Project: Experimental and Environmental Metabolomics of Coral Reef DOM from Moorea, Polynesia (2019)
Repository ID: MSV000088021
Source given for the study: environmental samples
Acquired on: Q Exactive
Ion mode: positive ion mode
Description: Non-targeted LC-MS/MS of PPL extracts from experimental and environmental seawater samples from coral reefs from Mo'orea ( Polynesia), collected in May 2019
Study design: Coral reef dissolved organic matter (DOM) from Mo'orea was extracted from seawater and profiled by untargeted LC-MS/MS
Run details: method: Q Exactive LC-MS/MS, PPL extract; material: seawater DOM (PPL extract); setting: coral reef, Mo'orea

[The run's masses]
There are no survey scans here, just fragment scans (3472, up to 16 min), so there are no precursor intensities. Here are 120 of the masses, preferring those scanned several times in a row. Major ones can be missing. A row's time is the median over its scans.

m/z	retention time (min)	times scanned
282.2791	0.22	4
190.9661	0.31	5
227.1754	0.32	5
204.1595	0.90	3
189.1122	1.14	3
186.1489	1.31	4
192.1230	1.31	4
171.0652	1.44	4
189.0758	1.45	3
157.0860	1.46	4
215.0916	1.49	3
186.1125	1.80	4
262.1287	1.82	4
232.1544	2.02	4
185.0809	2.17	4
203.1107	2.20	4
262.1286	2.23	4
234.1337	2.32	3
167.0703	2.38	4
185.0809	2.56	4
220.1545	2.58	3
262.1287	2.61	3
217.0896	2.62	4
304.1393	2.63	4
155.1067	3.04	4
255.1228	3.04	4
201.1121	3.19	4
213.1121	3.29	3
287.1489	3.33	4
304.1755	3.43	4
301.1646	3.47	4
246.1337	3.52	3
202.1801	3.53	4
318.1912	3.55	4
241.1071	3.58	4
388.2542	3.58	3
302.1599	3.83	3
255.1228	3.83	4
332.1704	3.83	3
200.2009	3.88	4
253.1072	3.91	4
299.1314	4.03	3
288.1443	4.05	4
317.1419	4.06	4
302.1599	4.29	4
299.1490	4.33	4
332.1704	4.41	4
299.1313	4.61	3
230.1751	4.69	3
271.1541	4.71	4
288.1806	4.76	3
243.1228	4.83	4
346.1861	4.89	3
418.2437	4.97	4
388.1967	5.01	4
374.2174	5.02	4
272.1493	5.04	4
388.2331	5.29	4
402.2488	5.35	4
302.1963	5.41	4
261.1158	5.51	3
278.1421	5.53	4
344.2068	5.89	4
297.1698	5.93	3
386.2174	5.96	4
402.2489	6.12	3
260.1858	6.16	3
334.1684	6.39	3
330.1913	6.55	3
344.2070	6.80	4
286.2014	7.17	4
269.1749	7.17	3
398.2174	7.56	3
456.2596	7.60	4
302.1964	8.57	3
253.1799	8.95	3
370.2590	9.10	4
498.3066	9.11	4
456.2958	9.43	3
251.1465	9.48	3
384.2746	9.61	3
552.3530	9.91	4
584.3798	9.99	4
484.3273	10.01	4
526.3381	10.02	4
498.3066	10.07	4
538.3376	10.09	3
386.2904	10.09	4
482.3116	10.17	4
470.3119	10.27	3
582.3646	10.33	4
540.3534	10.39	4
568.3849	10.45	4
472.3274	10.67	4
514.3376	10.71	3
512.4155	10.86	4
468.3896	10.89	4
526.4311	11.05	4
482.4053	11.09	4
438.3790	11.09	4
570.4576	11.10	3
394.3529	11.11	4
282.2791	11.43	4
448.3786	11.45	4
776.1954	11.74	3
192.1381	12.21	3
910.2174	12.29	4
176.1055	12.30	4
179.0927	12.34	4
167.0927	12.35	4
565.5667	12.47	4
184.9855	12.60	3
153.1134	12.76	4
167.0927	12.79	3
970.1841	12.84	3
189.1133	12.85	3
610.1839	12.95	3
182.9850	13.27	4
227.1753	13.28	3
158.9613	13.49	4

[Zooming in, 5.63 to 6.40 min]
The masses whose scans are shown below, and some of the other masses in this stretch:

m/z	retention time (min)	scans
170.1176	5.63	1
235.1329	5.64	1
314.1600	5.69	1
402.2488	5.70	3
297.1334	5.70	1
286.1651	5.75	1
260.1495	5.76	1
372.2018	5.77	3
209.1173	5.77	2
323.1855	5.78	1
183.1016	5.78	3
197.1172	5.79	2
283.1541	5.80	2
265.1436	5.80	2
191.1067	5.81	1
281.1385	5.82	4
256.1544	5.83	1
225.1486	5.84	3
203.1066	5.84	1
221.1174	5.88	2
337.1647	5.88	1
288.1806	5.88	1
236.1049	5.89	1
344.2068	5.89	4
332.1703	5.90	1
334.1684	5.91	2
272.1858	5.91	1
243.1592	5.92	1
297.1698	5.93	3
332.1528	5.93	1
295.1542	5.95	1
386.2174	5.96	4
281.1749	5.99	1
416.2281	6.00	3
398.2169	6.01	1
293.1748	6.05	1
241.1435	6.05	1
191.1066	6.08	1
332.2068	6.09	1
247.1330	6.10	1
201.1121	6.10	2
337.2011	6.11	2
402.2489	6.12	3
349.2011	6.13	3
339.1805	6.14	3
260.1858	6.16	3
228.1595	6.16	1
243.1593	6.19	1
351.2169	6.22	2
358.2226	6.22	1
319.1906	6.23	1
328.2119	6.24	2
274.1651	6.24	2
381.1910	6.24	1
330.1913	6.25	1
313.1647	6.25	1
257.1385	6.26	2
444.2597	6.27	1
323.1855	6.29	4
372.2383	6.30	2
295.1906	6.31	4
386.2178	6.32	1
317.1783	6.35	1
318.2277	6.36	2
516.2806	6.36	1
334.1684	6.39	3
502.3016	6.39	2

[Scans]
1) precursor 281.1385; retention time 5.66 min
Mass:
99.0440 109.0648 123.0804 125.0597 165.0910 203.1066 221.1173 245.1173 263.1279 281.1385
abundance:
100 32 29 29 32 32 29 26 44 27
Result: Composition C15H21O5+; not identified further.
Fragment ions:
  281.1385 = C15H21O5+ precursor
  263.1279 = C15H19O4+ (H2O lost)
  245.1173 = C15H17O3+ (2 H2O lost)
  221.1173 = C13H17O3+ (C2H4O2 lost)
  203.1066 = C13H15O2+ (C2H6O3 lost)
  109.0648 = C7H9O+
  99.0440 = C5H7O2+

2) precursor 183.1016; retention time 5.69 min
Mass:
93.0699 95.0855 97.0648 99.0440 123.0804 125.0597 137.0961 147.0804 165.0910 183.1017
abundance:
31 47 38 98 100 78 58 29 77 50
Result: Composition C10H15O3+; not identified further.
Fragment ions:
  147.0804 = C10H11O+ (2 H2O lost)
  99.0440 = C5H7O2+ (C5H8O lost)
  97.0648 = C6H9O+ (C4H6O2 lost)
  95.0855 = C7H11+ (C3H4O3 lost)
  93.0699 = C7H9+ (C3H6O3 lost)

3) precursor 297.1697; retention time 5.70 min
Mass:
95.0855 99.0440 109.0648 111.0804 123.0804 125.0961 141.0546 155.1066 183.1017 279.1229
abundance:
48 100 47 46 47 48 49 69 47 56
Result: Composition C16H25O5+; not identified further.
Fragment ions:
  155.1066 = C9H15O2+
  141.0546 = C7H9O3+
  111.0804 = C7H11O+
  109.0648 = C7H9O+
  99.0440 = C5H7O2+
  95.0855 = C7H11+

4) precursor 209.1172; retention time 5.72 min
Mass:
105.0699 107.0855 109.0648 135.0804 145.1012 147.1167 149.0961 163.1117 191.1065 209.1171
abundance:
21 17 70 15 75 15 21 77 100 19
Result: Composition C12H17O3+; not identified further.
Fragment ions:
  209.1171 = C12H17O3+ precursor
  191.1065 = C12H15O2+ (H2O lost)
  163.1117 = C11H15O+ (CH2O2 lost)
  147.1167 = C11H15+ (CH2O3 lost)
  109.0648 = C7H9O+
  107.0855 = C8H11+
  105.0699 = C8H9+

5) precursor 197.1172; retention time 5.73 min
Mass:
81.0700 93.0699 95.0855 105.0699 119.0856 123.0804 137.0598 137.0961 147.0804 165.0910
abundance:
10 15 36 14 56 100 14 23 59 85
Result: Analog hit: Methyl jasmonate | CCC=CCC1C(=O)CCC1CC(=O)OC | [M+H]+ | delta -28.0313 | -C2H4. (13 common, 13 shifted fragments) Ion C11H17O3+, neutral C11H16O3. Treat the relationship as a lead only.
Fragment ions:
  147.0804 = C10H11O+
  137.0598 = C8H9O2+ (C3H8O lost)
  119.0856 = C9H11+ (C2H6O3 lost)
  105.0699 = C8H9+ (C3H8O3 lost)
  95.0855 = C7H11+
  93.0699 = C7H9+
  81.0700 = C6H9+

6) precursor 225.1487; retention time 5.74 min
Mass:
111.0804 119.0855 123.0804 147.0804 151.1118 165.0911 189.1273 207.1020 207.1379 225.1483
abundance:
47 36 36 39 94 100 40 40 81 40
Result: C13H21O3+; most likely C13H20O3 as [M+H]+. No structure assigned.
Ranked candidates for C13H20O3 [M+H]+:
  Methyl jasmonate, CCC=CCC1C(=O)CCC1CC(=O)OC (12%)
  Annuionone C, CC(O)C=CC12OC1(C)CC(=O)CC2(C)C (4%)
  other (84%)
Fragment ions:
  225.1483 = C13H21O3+ precursor
  207.1379 = C13H19O2+ (H2O lost)
  189.1273 = C13H17O+ (2 H2O lost)
  151.1118 = C10H15O+ (C3H6O2 lost)
  147.0804 = C10H11O+
  119.0855 = C9H11+
  111.0804 = C7H11O+

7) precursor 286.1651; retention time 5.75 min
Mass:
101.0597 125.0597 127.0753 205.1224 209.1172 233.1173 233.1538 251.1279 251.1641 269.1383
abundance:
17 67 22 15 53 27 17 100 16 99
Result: C14H24NO5+; most likely C14H20O5 as [M+NH4]+. No structure assigned.
Ranked candidates for C14H20O5 [M+NH4]+:
  CC1(C2CCC(C3(C)CCC(=O)O3)O2)CCC(=O)O1 (47%)
  other (53%)
Fragment ions:
  269.1383 = C14H21O5+ (NH3 lost)
  251.1279 = C14H19O4+ (H2O + NH3 lost)
  233.1173 = C14H17O3+ (2 H2O + NH3 lost)
  209.1172 = C12H17O3+ (C2H7NO2 lost)
  205.1224 = C13H17O2+
  101.0597 = C5H9O2+

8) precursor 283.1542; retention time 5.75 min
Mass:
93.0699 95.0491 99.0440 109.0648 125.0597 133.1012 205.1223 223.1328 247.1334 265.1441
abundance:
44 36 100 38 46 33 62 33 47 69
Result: Composition C15H23O5+; not identified further.
Fragment ions:
  265.1441 = C15H21O4+ (H2O lost)
  247.1334 = C15H19O3+ (2 H2O lost)
  223.1328 = C13H19O3+ (C2H4O2 lost)
  205.1223 = C13H17O2+ (C2H6O3 lost)
  109.0648 = C7H9O+
  99.0440 = C5H7O2+
  95.0491 = C6H7O+
  93.0699 = C7H9+

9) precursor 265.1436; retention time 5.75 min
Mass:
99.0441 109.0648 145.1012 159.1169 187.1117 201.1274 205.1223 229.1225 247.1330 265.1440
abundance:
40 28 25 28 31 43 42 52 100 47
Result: Composition C15H21O4+; not identified further.
Fragment ions:
  265.1440 = C15H21O4+ precursor
  247.1330 = C15H19O3+ (H2O lost)
  229.1225 = C15H17O2+ (2 H2O lost)
  205.1223 = C13H17O2+ (C2H4O2 lost)
  201.1274 = C14H17O+ (CH2O2 + H2O lost)
  187.1117 = C13H15O+ (C2H6O3 lost)
  159.1169 = C12H15+
  109.0648 = C7H9O+
  99.0441 = C5H7O2+

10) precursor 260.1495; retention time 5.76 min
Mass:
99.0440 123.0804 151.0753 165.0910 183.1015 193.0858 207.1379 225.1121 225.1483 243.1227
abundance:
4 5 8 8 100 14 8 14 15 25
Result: Composition C12H22NO5+; not identified further.
Fragment ions:
  243.1227 = C12H19O5+ (NH3 lost)
  225.1121 = C12H17O4+ (H2O + NH3 lost)
  193.0858 = C11H13O3+
  99.0440 = C5H7O2+

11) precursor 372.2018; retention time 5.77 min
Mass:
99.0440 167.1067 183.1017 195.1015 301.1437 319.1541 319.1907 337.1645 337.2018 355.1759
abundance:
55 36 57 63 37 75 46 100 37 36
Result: C18H30NO7+; most likely C18H26O7 as [M+NH4]+. No structure assigned.
Fragment ions:
  355.1759 = C18H27O7+ (NH3 lost)
  337.1645 = C18H25O6+ (H2O + NH3 lost)
  319.1541 = C18H23O5+ (2 H2O + NH3 lost)
  301.1437 = C18H21O4+
  195.1015 = C11H15O3+
  99.0440 = C5H7O2+

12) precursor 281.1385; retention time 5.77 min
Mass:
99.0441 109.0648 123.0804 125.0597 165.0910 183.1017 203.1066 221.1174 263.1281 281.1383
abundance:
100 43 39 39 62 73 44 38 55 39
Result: Composition C15H21O5+; not identified further.
Fragment ions:
  281.1383 = C15H21O5+ precursor
  263.1281 = C15H19O4+ (H2O lost)
  221.1174 = C13H17O3+ (C2H4O2 lost)
  203.1066 = C13H15O2+ (C2H6O3 lost)
  109.0648 = C7H9O+
  99.0441 = C5H7O2+

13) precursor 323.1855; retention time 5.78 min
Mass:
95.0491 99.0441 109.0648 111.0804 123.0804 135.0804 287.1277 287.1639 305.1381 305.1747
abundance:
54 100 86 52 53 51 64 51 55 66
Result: Composition C18H27O5+; not identified further. This scan alone may not settle the call.
Fragment ions:
  305.1747 = C18H25O4+ (H2O lost)
  287.1639 = C18H23O3+ (2 H2O lost)
  111.0804 = C7H11O+
  109.0648 = C7H9O+
  99.0441 = C5H7O2+
  95.0491 = C6H7O+

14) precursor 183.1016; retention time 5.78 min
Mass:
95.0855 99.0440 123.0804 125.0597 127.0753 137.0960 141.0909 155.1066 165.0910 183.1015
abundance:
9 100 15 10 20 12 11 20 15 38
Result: Composition C10H15O3+; not identified further.
Fragment ions:
  155.1066 = C9H15O2+ (CO lost)
  141.0909 = C8H13O2+ (C2H2O lost)
  99.0440 = C5H7O2+ (C5H8O lost)
  95.0855 = C7H11+ (C3H4O3 lost)

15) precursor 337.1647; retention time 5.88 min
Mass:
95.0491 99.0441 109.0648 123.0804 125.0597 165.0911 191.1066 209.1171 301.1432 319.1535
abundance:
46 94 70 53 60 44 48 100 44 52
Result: Composition C18H25O6+; not identified further. This scan alone may not settle the call.
Fragment ions:
  319.1535 = C18H23O5+ (H2O lost)
  301.1432 = C18H21O4+ (2 H2O lost)
  209.1171 = C12H17O3+
  191.1066 = C12H15O2+
  109.0648 = C7H9O+
  99.0441 = C5H7O2+
  95.0491 = C6H7O+

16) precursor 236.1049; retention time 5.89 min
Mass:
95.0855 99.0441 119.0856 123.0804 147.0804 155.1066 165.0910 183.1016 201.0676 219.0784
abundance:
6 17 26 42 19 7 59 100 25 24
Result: Composition C10H19ClNO3+; not identified further.
Fragment ions:
  219.0784 = C10H16ClO3+ (NH3 lost)
  201.0676 = C10H14ClO2+ (H2O + NH3 lost)
  155.1066 = C9H15O2+ (CH4ClNO lost)
  119.0856 = C9H11+
  99.0441 = C5H7O2+
  95.0855 = C7H11+

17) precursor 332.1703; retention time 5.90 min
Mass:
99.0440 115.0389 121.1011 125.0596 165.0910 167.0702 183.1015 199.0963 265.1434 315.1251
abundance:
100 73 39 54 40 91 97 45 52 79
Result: Ion formula probably C15H26NO7+.
Fragment ions:
  199.0963 = C10H15O4+
  167.0702 = C9H11O3+
  115.0389 = C5H7O3+
  99.0440 = C5H7O2+

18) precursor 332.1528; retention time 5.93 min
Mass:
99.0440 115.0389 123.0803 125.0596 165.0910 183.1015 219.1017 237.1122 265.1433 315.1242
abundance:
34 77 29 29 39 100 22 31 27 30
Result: C15H26NO5S+; most likely C15H22O5S as [M+NH4]+. No structure assigned. This scan alone may not settle the call.
Fragment ions:
  265.1433 = C15H21O4+
  237.1122 = C13H17O4+
  219.1017 = C13H15O3+
  115.0389 = C5H7O3+
  99.0440 = C5H7O2+

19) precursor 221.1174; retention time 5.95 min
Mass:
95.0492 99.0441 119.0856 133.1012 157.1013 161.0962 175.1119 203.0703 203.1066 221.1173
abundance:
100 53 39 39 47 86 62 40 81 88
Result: Level 3: related to the [M+H-H2O]+ ion of artemisinin, CC1CCC2C(C)C(=O)OC3OC4(C)CCC1C32OO4, with -C2H4O (-44.0262 Da). 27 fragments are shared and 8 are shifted. Ion formula C13H17O3+. Treat the relationship as a lead only.
Fragment ions:
  221.1173 = C13H17O3+ precursor
  203.1066 = C13H15O2+ (H2O lost)
  175.1119 = C12H15O+ (CH2O2 lost)
  161.0962 = C11H13O+ (C2H4O2 lost)
  157.1013 = C12H13+ (CH2O2 + H2O lost)
  119.0856 = C9H11+
  95.0492 = C6H7O+

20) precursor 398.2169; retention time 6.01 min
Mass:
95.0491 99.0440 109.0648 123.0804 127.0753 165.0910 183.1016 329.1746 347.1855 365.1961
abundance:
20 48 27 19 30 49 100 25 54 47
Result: Ion formula probably C20H32NO7+.
Fragment ions:
  109.0648 = C7H9O+
  99.0440 = C5H7O2+
  95.0491 = C6H7O+

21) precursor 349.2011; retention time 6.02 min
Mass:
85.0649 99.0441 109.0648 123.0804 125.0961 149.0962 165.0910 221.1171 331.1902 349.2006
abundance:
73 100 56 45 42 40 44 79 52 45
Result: Composition C20H29O5+; not identified further.
Fragment ions:
  349.2006 = C20H29O5+ precursor
  331.1902 = C20H27O4+ (H2O lost)
  221.1171 = C13H17O3+
  109.0648 = C7H9O+
  99.0441 = C5H7O2+
  85.0649 = C5H9O+

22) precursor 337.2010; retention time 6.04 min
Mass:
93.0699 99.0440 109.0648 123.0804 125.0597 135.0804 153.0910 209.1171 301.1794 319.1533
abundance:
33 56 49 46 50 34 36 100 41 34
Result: Composition C19H29O5+; not identified further.
Fragment ions:
  301.1794 = C19H25O3+ (2 H2O lost)
  209.1171 = C12H17O3+
  109.0648 = C7H9O+
  99.0440 = C5H7O2+
  93.0699 = C7H9+

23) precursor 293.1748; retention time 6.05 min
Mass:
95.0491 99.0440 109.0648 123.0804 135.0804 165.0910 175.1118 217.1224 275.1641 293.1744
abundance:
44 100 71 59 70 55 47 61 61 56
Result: Composition C17H25O4+; not identified further.
Fragment ions:
  293.1744 = C17H25O4+ precursor
  275.1641 = C17H23O3+ (H2O lost)
  217.1224 = C14H17O2+ (C3H8O2 lost)
  175.1118 = C12H15O+
  109.0648 = C7H9O+
  99.0440 = C5H7O2+
  95.0491 = C6H7O+

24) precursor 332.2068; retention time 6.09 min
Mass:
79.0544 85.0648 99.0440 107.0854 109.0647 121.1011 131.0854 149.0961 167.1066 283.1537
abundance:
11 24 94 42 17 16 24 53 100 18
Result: Composition C16H30NO6+; not identified further.
Fragment ions:
  283.1537 = C15H23O5+
  131.0854 = C10H11+
  109.0647 = C7H9O+
  107.0854 = C8H11+
  99.0440 = C5H7O2+
  85.0648 = C5H9O+
  79.0544 = C6H7+

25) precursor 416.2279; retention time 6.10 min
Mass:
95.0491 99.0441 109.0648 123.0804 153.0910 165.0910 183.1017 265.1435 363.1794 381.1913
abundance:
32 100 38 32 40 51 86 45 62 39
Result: C20H34NO8+; most likely C20H30O8 as [M+NH4]+. No structure assigned.
Fragment ions:
  381.1913 = C20H29O7+ (H2O + NH3 lost)
  363.1794 = C20H27O6+ (2 H2O + NH3 lost)
  265.1435 = C15H21O4+
  109.0648 = C7H9O+
  99.0441 = C5H7O2+
  95.0491 = C6H7O+

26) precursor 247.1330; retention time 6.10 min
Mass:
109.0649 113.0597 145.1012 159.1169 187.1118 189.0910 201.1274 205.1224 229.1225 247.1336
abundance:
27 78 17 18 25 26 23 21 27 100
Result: Composition C15H19O3+; not identified further.
Fragment ions:
  247.1336 = C15H19O3+ precursor
  229.1225 = C15H17O2+ (H2O lost)
  205.1224 = C13H17O2+ (C2H2O lost)
  201.1274 = C14H17O+ (CH2O2 lost)
  189.0910 = C12H13O2+ (C3H6O lost)
  187.1118 = C13H15O+ (C2H4O2 lost)
  159.1169 = C12H15+ (C3H4O3 lost)
  113.0597 = C6H9O2+
  109.0649 = C7H9O+

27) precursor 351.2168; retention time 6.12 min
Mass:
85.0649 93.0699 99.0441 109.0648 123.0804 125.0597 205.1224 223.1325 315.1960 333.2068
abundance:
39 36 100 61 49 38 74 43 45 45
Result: Composition C20H31O5+; not identified further.
Fragment ions:
  333.2068 = C20H29O4+ (H2O lost)
  315.1960 = C20H27O3+ (2 H2O lost)
  223.1325 = C13H19O3+
  205.1224 = C13H17O2+
  109.0648 = C7H9O+
  99.0441 = C5H7O2+
  93.0699 = C7H9+
  85.0649 = C5H9O+

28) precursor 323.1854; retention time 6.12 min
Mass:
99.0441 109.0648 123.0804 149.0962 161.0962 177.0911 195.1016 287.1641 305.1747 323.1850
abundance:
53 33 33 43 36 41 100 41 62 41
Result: Composition C18H27O5+; not identified further.
Fragment ions:
  323.1850 = C18H27O5+ precursor
  305.1747 = C18H25O4+ (H2O lost)
  287.1641 = C18H23O3+ (2 H2O lost)
  195.1016 = C11H15O3+
  177.0911 = C11H13O2+
  161.0962 = C11H13O+
  109.0648 = C7H9O+
  99.0441 = C5H7O2+

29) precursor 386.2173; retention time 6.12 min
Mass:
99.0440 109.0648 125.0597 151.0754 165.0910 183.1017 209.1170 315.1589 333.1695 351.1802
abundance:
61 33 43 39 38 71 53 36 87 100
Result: C19H32NO7+; most likely C19H28O7 as [M+NH4]+. No structure assigned.
Fragment ions:
  351.1802 = C19H27O6+ (H2O + NH3 lost)
  333.1695 = C19H25O5+ (2 H2O + NH3 lost)
  315.1589 = C19H23O4+
  209.1170 = C12H17O3+
  109.0648 = C7H9O+
  99.0440 = C5H7O2+

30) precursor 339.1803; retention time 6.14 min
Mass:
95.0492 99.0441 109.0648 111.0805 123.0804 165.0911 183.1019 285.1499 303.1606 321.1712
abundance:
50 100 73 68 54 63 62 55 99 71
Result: Composition C18H27O6+; not identified further.
Fragment ions:
  111.0805 = C7H11O+
  109.0648 = C7H9O+
  99.0441 = C5H7O2+
  95.0492 = C6H7O+

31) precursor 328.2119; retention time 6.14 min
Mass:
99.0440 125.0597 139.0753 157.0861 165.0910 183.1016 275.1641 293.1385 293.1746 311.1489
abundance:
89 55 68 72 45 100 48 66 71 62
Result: C17H30NO5+; most likely C17H26O5 as [M+NH4]+. No structure assigned.
Fragment ions:
  293.1746 = C17H25O4+ (H2O + NH3 lost)
  275.1641 = C17H23O3+ (2 H2O + NH3 lost)
  157.0861 = C8H13O3+
  99.0440 = C5H7O2+

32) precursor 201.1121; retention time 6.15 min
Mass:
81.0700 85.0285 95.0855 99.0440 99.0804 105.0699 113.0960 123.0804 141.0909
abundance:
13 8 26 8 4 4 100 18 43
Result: Composition C10H17O4+; not identified further.
Fragment ions:
  141.0909 = C8H13O2+ (C2H4O2 lost)
  113.0960 = C7H13O+ (C3H4O3 lost)
  99.0440 = C5H7O2+
  95.0855 = C7H11+
  85.0285 = C4H5O2+
  81.0700 = C6H9+

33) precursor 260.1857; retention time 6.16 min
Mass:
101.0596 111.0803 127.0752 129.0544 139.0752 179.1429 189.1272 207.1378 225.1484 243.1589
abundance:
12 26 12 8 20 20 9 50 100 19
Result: C13H26NO4+; most likely C13H22O4 as [M+NH4]+. No structure assigned.
Fragment ions:
  243.1589 = C13H23O4+ (NH3 lost)
  225.1484 = C13H21O3+ (H2O + NH3 lost)
  207.1378 = C13H19O2+ (2 H2O + NH3 lost)
  189.1272 = C13H17O+
  179.1429 = C12H19O+
  129.0544 = C6H9O3+
  111.0803 = C7H11O+
  101.0596 = C5H9O2+

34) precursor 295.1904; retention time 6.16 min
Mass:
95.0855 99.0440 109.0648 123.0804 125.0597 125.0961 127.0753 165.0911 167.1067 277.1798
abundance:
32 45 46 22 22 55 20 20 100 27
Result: C17H27O4+; most likely C17H26O4 as [M+H]+. No structure assigned.
Fragment ions:
  277.1798 = C17H25O3+ (H2O lost)
  109.0648 = C7H9O+
  99.0440 = C5H7O2+
  95.0855 = C7H11+

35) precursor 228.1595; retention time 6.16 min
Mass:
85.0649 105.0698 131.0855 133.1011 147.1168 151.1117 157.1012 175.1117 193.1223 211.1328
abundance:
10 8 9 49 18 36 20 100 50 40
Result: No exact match. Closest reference: Isolactarorufin, CC1(C)CC2C(C1)C(C)(O)C13CC1(COC3=O)C2O ([M+NH4]+ 284.1856), shifted by -56.0262 (-C3H4O). 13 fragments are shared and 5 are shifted. Ion C12H22NO3+, neutral C12H18O3. The scaffold is a hypothesis.
Fragment ions:
  211.1328 = C12H19O3+ (NH3 lost)
  193.1223 = C12H17O2+ (H2O + NH3 lost)
  175.1117 = C12H15O+ (2 H2O + NH3 lost)
  157.1012 = C12H13+
  147.1168 = C11H15+
  131.0855 = C10H11+
  105.0698 = C8H9+

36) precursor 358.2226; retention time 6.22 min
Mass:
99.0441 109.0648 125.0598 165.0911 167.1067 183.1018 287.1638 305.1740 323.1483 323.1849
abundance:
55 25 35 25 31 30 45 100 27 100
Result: C18H32NO6+; most likely C18H28O6 as [M+NH4]+. No structure assigned.
Fragment ions:
  323.1849 = C18H27O5+ (H2O + NH3 lost)
  305.1740 = C18H25O4+ (2 H2O + NH3 lost)
  287.1638 = C18H23O3+
  109.0648 = C7H9O+
  99.0441 = C5H7O2+

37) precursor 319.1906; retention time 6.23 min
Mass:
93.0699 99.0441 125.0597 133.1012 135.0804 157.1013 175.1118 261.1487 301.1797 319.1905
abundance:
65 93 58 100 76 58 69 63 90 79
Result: Composition C19H27O4+; not identified further.
Fragment ions:
  319.1905 = C19H27O4+ precursor
  301.1797 = C19H25O3+ (H2O lost)
  261.1487 = C16H21O3+ (C3H6O lost)
  175.1118 = C12H15O+
  157.1013 = C12H13+
  99.0441 = C5H7O2+
  93.0699 = C7H9+

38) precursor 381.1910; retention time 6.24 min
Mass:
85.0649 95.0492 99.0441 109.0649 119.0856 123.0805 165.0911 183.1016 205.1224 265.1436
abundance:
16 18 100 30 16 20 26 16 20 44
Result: Ion formula probably C20H29O7+.
Fragment ions:
  265.1436 = C15H21O4+
  205.1224 = C13H17O2+
  119.0856 = C9H11+
  109.0649 = C7H9O+
  99.0441 = C5H7O2+
  95.0492 = C6H7O+
  85.0649 = C5H9O+

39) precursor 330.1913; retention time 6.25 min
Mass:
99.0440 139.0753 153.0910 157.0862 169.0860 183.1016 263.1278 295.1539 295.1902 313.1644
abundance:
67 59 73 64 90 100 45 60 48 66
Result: Composition C16H28NO6+; not identified further.
Fragment ions:
  313.1644 = C16H25O6+ (NH3 lost)
  295.1539 = C16H23O5+ (H2O + NH3 lost)
  263.1278 = C15H19O4+
  169.0860 = C9H13O3+
  157.0862 = C8H13O3+
  99.0440 = C5H7O2+

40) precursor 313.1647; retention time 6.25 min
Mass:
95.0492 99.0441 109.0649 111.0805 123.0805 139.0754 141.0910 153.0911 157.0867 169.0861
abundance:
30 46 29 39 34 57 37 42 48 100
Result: Composition C16H25O6+; not identified further.
Fragment ions:
  169.0861 = C9H13O3+
  157.0867 = C8H13O3+
  141.0910 = C8H13O2+
  111.0805 = C7H11O+
  109.0649 = C7H9O+
  99.0441 = C5H7O2+
  95.0492 = C6H7O+

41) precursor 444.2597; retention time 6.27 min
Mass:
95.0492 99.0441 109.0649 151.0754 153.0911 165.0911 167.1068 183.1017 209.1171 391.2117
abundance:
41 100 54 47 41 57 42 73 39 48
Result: C22H38NO8+; most likely C22H34O8 as [M+NH4]+. No structure assigned.
Fragment ions:
  391.2117 = C22H31O6+ (2 H2O + NH3 lost)
  209.1171 = C12H17O3+
  109.0649 = C7H9O+
  99.0441 = C5H7O2+
  95.0492 = C6H7O+

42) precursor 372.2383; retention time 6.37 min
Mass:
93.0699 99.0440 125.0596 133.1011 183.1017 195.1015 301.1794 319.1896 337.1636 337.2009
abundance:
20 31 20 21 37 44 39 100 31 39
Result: C19H34NO6+; most likely C19H30O6 as [M+NH4]+. No structure assigned.
Fragment ions:
  337.2009 = C19H29O5+ (H2O + NH3 lost)
  319.1896 = C19H27O4+ (2 H2O + NH3 lost)
  301.1794 = C19H25O3+
  195.1015 = C11H15O3+
  99.0440 = C5H7O2+
  93.0699 = C7H9+

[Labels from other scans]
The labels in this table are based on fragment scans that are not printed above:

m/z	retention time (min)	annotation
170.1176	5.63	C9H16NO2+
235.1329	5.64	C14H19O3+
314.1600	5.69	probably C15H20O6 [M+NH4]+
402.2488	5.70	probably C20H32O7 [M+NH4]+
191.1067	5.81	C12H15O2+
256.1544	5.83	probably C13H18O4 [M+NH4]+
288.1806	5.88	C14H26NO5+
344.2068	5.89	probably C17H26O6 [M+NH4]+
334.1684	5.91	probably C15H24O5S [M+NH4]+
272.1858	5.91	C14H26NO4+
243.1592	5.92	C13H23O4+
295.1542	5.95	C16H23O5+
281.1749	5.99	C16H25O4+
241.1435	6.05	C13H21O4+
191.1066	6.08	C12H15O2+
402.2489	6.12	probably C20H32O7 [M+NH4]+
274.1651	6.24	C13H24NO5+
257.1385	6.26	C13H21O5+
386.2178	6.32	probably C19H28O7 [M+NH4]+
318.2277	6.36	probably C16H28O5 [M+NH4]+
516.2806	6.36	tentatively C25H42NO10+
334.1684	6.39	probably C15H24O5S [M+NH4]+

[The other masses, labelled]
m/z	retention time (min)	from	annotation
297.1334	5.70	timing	probably [M+H]+ of the molecule that gives 314.1600 (C15H20O6)
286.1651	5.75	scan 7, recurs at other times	probably C14H20O5 [M+NH4]+ (perhaps background, or a peak's tail)
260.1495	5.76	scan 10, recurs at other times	C12H22NO5+ (perhaps background, or a peak's tail)
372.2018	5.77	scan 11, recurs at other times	probably C18H26O7 [M+NH4]+ (perhaps background, or a peak's tail)
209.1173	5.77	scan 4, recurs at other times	C12H17O3+ (perhaps background, or a peak's tail)
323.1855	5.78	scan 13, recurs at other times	probably C18H27O5+ (perhaps background, or a peak's tail)
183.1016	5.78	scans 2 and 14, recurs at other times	C10H15O3+ (perhaps background, or a peak's tail)
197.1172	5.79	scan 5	probably C11H16O3 [M+H]+
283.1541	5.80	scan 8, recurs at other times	C15H23O5+ (perhaps background, or a peak's tail)
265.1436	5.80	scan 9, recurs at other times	C15H21O4+ (perhaps background, or a peak's tail)
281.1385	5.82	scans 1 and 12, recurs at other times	C15H21O5+ (perhaps background, or a peak's tail)
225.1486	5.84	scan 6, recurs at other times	probably C13H20O3 [M+H]+ (perhaps background, or a peak's tail)
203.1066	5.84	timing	probably [M+H-2H2O]+ of the molecule that gives 256.1544 (C13H18O4)
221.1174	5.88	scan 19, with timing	probably [M+H-H2O]+ of the molecule that gives 256.1544 (C13H18O4)
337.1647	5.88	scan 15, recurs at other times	probably C18H25O6+ (perhaps background, or a peak's tail)
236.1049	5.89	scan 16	C10H19ClNO3+
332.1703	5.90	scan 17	tentatively C15H26NO7+
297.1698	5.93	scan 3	C16H25O5+
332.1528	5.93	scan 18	probably C15H22O5S [M+NH4]+
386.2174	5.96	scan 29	probably C19H28O7 [M+NH4]+
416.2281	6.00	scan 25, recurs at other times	probably C20H30O8 [M+NH4]+ (perhaps background, or a peak's tail)
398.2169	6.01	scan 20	tentatively C20H32NO7+
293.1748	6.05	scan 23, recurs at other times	C17H25O4+ (perhaps background, or a peak's tail)
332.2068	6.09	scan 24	C16H30NO6+
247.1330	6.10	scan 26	C15H19O3+
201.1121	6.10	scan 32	C10H17O4+
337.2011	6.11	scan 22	C19H29O5+
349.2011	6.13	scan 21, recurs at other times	C20H29O5+ (perhaps background, or a peak's tail)
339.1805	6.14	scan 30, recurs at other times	C18H27O6+ (perhaps background, or a peak's tail)
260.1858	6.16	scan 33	probably C13H22O4 [M+NH4]+
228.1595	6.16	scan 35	probably C12H18O3 [M+NH4]+
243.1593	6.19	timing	probably [M+H]+ of the molecule that gives 260.1858 (C13H22O4)
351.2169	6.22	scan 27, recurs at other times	C20H31O5+ (perhaps background, or a peak's tail)
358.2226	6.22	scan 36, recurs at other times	probably C18H28O6 [M+NH4]+ (perhaps background, or a peak's tail)
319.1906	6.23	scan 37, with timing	probably [M+H-2H2O]+ of the molecule that gives 372.2383 (C19H30O6)
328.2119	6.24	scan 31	probably C17H26O5 [M+NH4]+
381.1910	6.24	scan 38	tentatively C20H29O7+
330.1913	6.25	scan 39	C16H28NO6+
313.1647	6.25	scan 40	C16H25O6+
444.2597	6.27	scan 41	probably C22H34O8 [M+NH4]+
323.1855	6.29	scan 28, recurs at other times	C18H27O5+ (perhaps background, or a peak's tail)
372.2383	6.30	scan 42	probably C19H30O6 [M+NH4]+
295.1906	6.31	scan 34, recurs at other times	probably C17H26O4 [M+H]+ (perhaps background, or a peak's tail)
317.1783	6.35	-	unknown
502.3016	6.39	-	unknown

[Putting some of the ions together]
- At 5.69 min, 2 masses probably come from one molecule, C15H20O6: 314.1600 [M+NH4]+ and 297.1334 [M+H]+.
- At 5.83 min, 3 masses probably come from one molecule, C13H18O4: 256.1544 [M+NH4]+, 221.1174 [M+H-H2O]+ and 203.1066 [M+H-2H2O]+.
- At 6.16 min, 2 masses probably come from one molecule, C13H22O4: 260.1858 [M+NH4]+ and 243.1593 [M+H]+.
- At 6.30 min, 2 masses probably come from one molecule, C19H30O6: 372.2383 [M+NH4]+ and 319.1906 [M+H-2H2O]+.